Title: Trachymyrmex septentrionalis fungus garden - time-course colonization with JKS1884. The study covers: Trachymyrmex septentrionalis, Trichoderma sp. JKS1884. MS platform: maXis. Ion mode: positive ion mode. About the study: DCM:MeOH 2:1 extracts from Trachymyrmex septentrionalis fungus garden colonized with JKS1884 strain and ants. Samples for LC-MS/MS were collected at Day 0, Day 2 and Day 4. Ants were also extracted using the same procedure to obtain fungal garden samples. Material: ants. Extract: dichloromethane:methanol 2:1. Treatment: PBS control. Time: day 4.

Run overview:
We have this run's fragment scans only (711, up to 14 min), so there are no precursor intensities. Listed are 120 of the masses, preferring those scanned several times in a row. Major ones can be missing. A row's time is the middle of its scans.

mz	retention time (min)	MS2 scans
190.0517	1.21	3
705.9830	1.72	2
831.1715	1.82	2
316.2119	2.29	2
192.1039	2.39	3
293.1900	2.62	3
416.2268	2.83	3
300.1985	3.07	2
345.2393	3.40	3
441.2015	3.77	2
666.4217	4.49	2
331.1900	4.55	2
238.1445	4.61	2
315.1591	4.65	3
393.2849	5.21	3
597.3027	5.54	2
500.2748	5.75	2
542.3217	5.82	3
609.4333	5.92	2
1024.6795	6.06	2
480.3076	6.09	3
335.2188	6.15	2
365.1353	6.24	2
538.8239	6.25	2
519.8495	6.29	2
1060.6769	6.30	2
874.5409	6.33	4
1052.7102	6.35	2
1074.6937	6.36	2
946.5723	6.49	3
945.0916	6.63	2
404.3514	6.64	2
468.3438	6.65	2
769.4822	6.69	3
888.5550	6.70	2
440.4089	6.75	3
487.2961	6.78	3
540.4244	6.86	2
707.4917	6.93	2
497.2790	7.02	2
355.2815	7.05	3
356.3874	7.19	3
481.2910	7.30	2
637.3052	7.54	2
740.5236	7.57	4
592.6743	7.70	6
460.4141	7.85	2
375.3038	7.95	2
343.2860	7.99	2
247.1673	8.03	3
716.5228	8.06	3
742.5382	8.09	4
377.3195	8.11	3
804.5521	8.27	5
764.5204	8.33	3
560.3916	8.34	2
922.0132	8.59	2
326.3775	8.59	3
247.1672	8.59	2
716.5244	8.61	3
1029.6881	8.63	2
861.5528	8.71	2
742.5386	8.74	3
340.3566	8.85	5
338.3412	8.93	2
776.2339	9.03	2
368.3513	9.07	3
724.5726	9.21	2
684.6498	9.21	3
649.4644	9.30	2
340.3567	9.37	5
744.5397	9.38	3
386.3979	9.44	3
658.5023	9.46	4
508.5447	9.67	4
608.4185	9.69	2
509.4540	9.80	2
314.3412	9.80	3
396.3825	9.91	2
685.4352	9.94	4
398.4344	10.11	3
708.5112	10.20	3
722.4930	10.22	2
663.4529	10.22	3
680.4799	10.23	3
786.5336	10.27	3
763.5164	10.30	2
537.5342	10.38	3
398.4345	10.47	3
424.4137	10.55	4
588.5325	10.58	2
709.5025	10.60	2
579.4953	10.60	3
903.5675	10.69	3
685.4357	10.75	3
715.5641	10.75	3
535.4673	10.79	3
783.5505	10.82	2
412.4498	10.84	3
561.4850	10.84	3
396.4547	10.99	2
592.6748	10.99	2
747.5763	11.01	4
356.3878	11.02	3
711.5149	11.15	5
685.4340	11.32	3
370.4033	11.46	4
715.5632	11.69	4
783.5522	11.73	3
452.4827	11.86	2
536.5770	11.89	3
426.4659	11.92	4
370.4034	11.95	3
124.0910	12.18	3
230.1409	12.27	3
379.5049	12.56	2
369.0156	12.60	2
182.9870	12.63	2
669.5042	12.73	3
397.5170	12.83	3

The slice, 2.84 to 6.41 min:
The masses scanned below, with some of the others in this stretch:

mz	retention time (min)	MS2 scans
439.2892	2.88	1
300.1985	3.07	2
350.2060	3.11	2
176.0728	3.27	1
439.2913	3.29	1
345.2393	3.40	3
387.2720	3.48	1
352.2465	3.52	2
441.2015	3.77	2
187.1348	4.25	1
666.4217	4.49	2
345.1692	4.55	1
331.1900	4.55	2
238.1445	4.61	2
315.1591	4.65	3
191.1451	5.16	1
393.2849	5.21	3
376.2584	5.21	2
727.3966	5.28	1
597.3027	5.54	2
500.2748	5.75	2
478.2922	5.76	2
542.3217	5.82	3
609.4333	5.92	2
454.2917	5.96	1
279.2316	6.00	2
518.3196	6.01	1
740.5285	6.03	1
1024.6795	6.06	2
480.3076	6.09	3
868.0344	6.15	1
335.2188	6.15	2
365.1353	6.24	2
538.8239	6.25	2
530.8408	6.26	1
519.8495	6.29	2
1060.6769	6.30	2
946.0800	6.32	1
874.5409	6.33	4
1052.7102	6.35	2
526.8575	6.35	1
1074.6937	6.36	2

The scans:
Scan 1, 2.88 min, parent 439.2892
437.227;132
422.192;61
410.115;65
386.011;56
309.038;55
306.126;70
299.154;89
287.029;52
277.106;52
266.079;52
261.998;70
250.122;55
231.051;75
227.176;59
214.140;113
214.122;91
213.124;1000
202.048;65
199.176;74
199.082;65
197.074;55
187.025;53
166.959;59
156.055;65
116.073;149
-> Likely formula C22H38N4O5 ([M+H]+, ion C22H39N4O5+). Estimated probability 0.92.
Ranked candidates for C22H38N4O5 [M+H]+: CCC(C)C(N)C(=O)NC(CC(C)C)C(=O)N1CCCC1C(=O)N1CCCC1C(=O)O: 15% | CCC(C)C(NC(=O)C(N)CC(C)C)C(=O)N1CCCC1C(=O)N1CCCC1C(=O)O (in silico): 6% | CC(C)CC(N)C(=O)NC(CC(C)C)C(=O)N1CCCC1C(=O)N1CCCC1C(=O)O (in silico): 5% | CCC(C)C(N)C(=O)NC(C(=O)N1CCCC1C(=O)N1CCCC1C(=O)O)C(C)CC (in silico): 4% | other: 70%
Assigned peaks: 213.124 C10H17N2O3+ | 227.176 C12H23N2O2+

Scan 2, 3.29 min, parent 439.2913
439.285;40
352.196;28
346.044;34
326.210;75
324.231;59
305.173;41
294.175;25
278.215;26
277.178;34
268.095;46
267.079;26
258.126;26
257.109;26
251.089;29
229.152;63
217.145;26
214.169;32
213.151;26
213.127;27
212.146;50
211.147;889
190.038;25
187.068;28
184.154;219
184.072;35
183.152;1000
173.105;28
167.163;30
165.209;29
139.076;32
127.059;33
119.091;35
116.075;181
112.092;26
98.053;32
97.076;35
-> Tentative composition C22H39N4O5+. Much of the strong signal is not assigned to this ion.

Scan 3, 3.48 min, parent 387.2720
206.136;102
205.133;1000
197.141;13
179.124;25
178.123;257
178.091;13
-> Composition C20H36N4NaO2+; not identified further. Estimated probability 0.98.
Assigned peaks: 178.123 C11H16NO+ | 205.133 C10H18N2NaO+

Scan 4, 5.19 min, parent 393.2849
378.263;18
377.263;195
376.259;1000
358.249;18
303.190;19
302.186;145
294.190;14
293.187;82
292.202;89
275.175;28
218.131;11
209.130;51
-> [M+NH4]+ of C21H33N3O3; best candidate, uncertain: CC(C)(C)C(=O)Nc1cc(NC(=O)C(C)(C)C)cc(NC(=O)C(C)(C)C)c1. Estimated probability 0.67. Likely class: Benzene and substituted derivatives.
Ranked candidates for C21H33N3O3 [M+NH4]+: CC(C)(C)C(=O)Nc1cc(NC(=O)C(C)(C)C)cc(NC(=O)C(C)(C)C)c1: 67% | N-[3,5-bis(2-methylbutanoylamino)phenyl]-2-methylbutanamide, CCC(C)C(=O)Nc1cc(NC(=O)C(C)CC)cc(NC(=O)C(C)CC)c1: 5% | other: 28%
Assigned peaks: 209.130 C11H17N2O2+ | 292.202 C16H26N3O2+ | 293.187 C16H25N2O3+ | 376.259 C21H34N3O3+ (loss of NH3)

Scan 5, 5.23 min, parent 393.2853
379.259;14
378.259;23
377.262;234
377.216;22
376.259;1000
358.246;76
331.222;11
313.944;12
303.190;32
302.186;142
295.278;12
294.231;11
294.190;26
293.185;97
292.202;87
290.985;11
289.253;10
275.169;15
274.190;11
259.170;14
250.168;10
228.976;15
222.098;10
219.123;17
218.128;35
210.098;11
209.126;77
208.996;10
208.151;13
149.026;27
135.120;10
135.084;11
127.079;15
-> Tentative composition C21H37N4O3+. This ion alone may not settle the call. Estimated probability 0.88.
Assigned peaks: 292.202 C16H26N3O2+ | 376.259 C21H34N3O3+ (loss of NH3)

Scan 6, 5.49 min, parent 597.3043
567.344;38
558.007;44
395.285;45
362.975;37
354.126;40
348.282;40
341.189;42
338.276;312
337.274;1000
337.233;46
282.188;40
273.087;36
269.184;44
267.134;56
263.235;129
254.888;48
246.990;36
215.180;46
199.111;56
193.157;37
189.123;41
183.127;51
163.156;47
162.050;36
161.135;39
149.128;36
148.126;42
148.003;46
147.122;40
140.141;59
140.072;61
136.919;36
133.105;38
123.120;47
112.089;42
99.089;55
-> Tentatively the lipid LPI 18:2 (C27H49O12P, [M+H]+). Estimated probability 0.64.
Assigned peaks: 199.111 C7H20O4P+ | 215.180 C16H23+ | 337.274 C21H37O3+ | 341.189 C18H30O4P+

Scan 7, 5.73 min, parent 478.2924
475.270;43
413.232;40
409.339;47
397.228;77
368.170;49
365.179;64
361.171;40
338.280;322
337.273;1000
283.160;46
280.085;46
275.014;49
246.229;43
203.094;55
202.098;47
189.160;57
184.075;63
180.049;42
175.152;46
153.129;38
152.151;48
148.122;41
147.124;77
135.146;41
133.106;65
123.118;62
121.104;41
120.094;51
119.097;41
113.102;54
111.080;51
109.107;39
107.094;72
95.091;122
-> Composition C23H45NO7P+; not identified further. A better scan would help confirm this.

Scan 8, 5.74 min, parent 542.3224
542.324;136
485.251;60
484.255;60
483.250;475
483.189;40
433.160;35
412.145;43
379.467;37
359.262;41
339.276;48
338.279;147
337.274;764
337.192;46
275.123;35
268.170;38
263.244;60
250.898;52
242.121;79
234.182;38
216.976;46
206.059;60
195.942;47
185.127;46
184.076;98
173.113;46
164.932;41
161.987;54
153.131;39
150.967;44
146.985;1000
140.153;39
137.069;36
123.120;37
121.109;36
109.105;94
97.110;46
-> Likely formula C26H50NO7P ([M+Na]+, ion C26H50NNaO7P+). Estimated probability 0.94.
Assigned peaks: 146.985 C4H4O4P+ | 184.076 C12H10NO+ | 337.192 C17H31NaO3P+ | 359.262 C23H35O3+ | 483.250 C23H41NaO7P+ (loss of C3H9N) | 542.324 precursor

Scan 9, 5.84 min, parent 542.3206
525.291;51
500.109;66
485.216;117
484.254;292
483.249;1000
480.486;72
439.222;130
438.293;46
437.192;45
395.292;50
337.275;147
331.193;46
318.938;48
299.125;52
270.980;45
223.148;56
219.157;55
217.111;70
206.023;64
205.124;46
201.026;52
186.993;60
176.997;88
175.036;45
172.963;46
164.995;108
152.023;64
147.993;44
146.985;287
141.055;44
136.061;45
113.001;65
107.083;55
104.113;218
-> Tentatively the lipid LPC 18:2 (C26H50NO7P, [M+Na]+). Estimated probability 0.60.
Assigned peaks: 136.061 C4H10NO4+ | 141.055 C7H9O3+ | 146.985 C4H4O4P+ | 205.124 C13H17O2+ | 223.148 C17H19+ | 439.222 C21H37NaO6P+ | 483.249 C23H41NaO7P+ (loss of C3H9N)

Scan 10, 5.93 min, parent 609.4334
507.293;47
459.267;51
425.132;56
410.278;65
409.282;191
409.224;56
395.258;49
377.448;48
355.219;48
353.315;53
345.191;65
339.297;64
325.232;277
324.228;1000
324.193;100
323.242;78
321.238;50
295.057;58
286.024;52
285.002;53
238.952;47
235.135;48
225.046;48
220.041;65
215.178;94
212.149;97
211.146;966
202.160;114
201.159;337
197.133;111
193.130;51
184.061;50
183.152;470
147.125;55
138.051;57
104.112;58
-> Likely formula C31H56N6O6 ([M+H]+, ion C31H57N6O6+). Estimated probability 0.79.
Ranked candidates for C31H56N6O6 [M+H]+: CCC(C)C(NC(=O)C1CCCN1)C(=O)NC(CC(C)C)C(=O)NC(C)(C)C(=O)N1CCCC1C(=O)NC(CO)C(C)C: 12% | other: 88%
Assigned peaks: 147.125 C5H15N4O+ | 184.061 C8H10NO4+ | 193.130 C6H17N4O3+ | 197.133 C15H17+ | 211.146 C11H19N2O2+ | 215.178 C11H23N2O2+ | 235.135 C14H19O3+ | 323.242 C12H31N6O4+ | 324.193 C16H26N3O4+ | 345.191 C13H25N6O5+ | 395.258 C21H35N2O5+ | 409.224 C18H29N6O5+ | 409.282 C21H37N4O4+ | 410.278 C20H36N5O4+

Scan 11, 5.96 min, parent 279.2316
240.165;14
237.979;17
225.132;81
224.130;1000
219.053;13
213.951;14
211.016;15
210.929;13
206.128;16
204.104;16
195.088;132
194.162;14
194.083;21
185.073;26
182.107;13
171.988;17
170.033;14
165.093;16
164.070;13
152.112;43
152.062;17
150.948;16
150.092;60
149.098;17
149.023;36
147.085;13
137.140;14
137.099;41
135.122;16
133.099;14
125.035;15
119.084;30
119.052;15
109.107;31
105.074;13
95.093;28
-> Tentative composition C18H31O2+. Much of the strong signal is not assigned to this ion.

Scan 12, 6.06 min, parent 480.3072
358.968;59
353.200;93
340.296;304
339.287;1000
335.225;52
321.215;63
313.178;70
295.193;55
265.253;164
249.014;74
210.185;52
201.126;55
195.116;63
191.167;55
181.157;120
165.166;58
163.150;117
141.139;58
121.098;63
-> Composition C23H47NO7P+; not identified further.

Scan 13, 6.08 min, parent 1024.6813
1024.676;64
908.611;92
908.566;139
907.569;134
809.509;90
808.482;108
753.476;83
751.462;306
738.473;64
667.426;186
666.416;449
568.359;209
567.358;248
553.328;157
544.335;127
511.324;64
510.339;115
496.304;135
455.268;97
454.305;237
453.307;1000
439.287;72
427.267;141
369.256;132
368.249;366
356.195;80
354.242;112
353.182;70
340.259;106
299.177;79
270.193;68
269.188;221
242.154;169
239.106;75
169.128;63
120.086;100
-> [M+H]+ of C49H89N11O12; probably Hypocrin NPDG D, CCCCCCCC(=O)NC(C)(C)C(=O)NCC(=O)NC(C(=O)NC(C)(C)C(=O)NCC(=O)NCC(=O)NC(C(=O)NC(C)(C)C(=O)NCC(=O)NC(C(=O)NC(CO)CC(C)C)C(C)C)C(C)C)C(C)C or a near isomer. Estimated probability 0.72.
Assigned peaks: 239.106 C12H11N6+ | 242.154 C16H20NO+ | 269.188 C14H25N2O3+ | 299.177 C18H23N2O2+ | 369.256 C23H33N2O2+ | 808.482 C39H66N7O11+ | 907.569 C43H75N10O11+ | 908.566 C42H74N11O11+ | 1024.676 precursor

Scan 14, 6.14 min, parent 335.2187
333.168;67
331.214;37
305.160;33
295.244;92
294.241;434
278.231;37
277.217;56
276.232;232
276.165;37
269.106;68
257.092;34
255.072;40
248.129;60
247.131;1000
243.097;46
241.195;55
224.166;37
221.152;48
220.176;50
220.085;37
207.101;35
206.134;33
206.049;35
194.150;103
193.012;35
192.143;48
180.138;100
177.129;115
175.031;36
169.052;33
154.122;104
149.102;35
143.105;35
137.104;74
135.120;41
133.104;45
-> Tentatively the lipid FA 18:2;O2 (C18H32O4, [M+Na]+). Estimated probability 0.51.
Assigned peaks: 177.129 C12H17O+ | 221.152 C12H22NaO2+ | 247.131 C13H20NaO3+ (loss of C5H12O)

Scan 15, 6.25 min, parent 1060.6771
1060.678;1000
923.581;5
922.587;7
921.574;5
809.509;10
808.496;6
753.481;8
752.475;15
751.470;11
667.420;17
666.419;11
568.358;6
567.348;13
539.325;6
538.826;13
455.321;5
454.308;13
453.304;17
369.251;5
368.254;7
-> Likely formula C50H91N11O12 ([M+Na]+, ion C50H91N11NaO12+). This ion alone may not settle the call. Estimated probability 0.81.

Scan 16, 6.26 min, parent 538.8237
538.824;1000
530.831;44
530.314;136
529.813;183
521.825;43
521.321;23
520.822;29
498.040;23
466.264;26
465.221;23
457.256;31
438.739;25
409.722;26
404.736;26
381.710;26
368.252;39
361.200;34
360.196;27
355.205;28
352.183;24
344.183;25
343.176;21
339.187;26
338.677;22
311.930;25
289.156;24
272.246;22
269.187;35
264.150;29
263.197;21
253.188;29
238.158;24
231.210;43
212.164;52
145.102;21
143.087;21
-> By mass alone: 145.102 C11H13+, 143.087 C11H11+. Formula: undetermined. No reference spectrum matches.

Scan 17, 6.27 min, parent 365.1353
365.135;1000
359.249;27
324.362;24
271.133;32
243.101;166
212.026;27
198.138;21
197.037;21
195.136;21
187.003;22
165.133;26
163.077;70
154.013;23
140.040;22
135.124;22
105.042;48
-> Tentative composition C20H22NaO5+. Estimated probability 0.74.
Assigned peaks: 163.077 C10H11O2+ | 243.101 C13H16NaO3+ | 365.135 precursor

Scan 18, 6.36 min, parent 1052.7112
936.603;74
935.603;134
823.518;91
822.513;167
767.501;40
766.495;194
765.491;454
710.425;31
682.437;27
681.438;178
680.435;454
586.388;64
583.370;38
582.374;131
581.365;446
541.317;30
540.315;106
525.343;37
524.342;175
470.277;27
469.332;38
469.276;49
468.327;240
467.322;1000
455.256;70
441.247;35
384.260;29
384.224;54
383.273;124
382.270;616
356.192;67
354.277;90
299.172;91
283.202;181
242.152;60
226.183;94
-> [M+H]+ of C51H93N11O12; a weak lead is CCCCCCCC(=O)NC(C)(CC)C(=O)NCC(=O)NC(C(=O)NC(C)(C)C(=O)NCC(=O)NCC(=O)NC(C(=O)NC(C)(C)C(=O)NCC(=O)NC(C(=O)NC(CO)CC(C)C)C(C)CC)C(C)C)C(C)C or something close to it. Estimated probability 0.52. Likely class: Polypeptides.
Ranked candidates for C51H93N11O12 [M+H]+: CCCCCCCC(=O)NC(C)(CC)C(=O)NCC(=O)NC(C(=O)NC(C)(C)C(=O)NCC(=O)NCC(=O)NC(C(=O)NC(C)(C)C(=O)NCC(=O)NC(C(=O)NC(CO)CC(C)C)C(C)CC)C(C)C)C(C)C: 31% | Hypocrin NPDG G, CCCCCCCC(=O)NC(C)(C)C(=O)NCC(=O)NC(CC(C)C)C(=O)NC(C)(C)C(=O)NCC(=O)NCC(=O)NC(C(=O)NC(C)(C)C(=O)NCC(=O)NC(C(=O)NC(CO)CC(C)C)C(C)CC)C(C)C: 4% | other: 65%
Assigned peaks: 242.152 C11H20N3O3+ | 823.518 C41H71N6O11+ | 935.603 C45H79N10O11+

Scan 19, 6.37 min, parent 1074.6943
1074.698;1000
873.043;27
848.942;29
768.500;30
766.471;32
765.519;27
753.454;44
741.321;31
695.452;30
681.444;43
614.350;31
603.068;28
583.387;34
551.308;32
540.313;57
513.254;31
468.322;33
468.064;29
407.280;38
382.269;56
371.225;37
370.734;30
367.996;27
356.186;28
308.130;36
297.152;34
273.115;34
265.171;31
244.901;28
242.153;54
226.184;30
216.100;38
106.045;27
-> Elutes with scan 18, and together they fit one molecule, C51H93N11O12, as [M+H]+ there and [M+Na]+ here. That would make the ion C51H93N11NaO12+.
Assigned peaks: 265.171 C18H21N2+ | 1074.698 precursor

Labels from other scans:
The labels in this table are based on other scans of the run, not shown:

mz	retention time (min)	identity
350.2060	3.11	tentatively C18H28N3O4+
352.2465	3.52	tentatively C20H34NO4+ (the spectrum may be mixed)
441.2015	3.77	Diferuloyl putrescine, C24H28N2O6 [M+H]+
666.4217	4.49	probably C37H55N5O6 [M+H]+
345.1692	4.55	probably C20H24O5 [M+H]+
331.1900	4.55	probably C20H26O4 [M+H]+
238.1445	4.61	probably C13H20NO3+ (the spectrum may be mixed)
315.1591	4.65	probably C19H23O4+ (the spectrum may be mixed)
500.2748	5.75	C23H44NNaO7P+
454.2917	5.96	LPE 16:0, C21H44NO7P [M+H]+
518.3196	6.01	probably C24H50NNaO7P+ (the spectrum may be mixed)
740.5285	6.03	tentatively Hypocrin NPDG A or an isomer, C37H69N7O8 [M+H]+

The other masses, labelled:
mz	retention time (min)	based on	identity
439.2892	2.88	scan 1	probably C22H38N4O5 [M+H]+
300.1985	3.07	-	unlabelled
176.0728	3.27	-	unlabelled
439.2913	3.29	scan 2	tentatively C22H39N4O5+ (the spectrum may be mixed)
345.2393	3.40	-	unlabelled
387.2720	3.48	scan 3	C20H36N4NaO2+
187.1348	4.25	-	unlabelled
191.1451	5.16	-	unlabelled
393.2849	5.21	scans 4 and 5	tentatively CC(C)(C)C(=O)Nc1cc(NC(=O)C(C)(C)C)cc(NC(=O)C(C)(C)C)c1, C21H33N3O3 [M+NH4]+, usually a lab contaminant
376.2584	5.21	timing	probably [M+H]+ of the molecule that gives 393.2849 (C21H33N3O3), usually a lab contaminant
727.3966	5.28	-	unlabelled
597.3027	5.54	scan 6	tentatively LPI 18:2, C27H49O12P [M+H]+
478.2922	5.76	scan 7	probably C23H45NO7P+
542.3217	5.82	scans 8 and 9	tentatively LPC 18:2, C26H50NO7P [M+Na]+
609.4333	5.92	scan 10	probably C31H56N6O6 [M+H]+
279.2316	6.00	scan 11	tentatively C18H31O2+ (the spectrum may be mixed)
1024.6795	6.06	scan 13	likely Hypocrin NPDG D or an isomer, C49H89N11O12 [M+H]+
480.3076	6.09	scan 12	probably C23H47NO7P+
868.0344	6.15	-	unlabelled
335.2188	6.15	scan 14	tentatively FA 18:2;O2, C18H32O4 [M+Na]+
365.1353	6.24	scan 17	tentatively C20H22NaO5+
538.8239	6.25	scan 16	unlabelled
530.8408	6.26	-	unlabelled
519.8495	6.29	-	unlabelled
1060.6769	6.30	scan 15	probably C50H91N11O12 [M+Na]+
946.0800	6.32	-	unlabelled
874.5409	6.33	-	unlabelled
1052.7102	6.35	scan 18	tentatively CCCCCCCC(=O)NC(C)(CC)C(=O)NCC(=O)NC(C(=O)NC(C)(C)C(=O)NCC(=O)NCC(=O)NC(C(=O)NC(C)(C)C(=O)NCC(=O)NC(C(=O)NC(CO)CC(C)C)C(C)CC)C(C)C)C(C)C or an isomer, C51H93N11O12 [M+H]+
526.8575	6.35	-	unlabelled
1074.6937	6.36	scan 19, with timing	probably [M+Na]+ of the molecule that gives 1052.7102 (C51H93N11O12)

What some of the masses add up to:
- At 5.21 min, 2 masses probably come from one molecule, tentatively CC(C)(C)C(=O)Nc1cc(NC(=O)C(C)(C)C)cc(NC(=O)C(C)(C)C)c1 (C21H33N3O3), usually a lab contaminant: 393.2849 [M+NH4]+ and 376.2584 [M+H]+.
- At 6.35 min, 2 masses probably come from one molecule, tentatively CCCCCCCC(=O)NC(C)(CC)C(=O)NCC(=O)NC(C(=O)NC(C)(C)C(=O)NCC(=O)NCC(=O)NC(C(=O)NC(C)(C)C(=O)NCC(=O)NC(C(=O)NC(CO)CC(C)C)C(C)CC)C(C)C)C(C)C or an isomer (C51H93N11O12): 1052.7102 [M+H]+ and 1074.6937 [M+Na]+.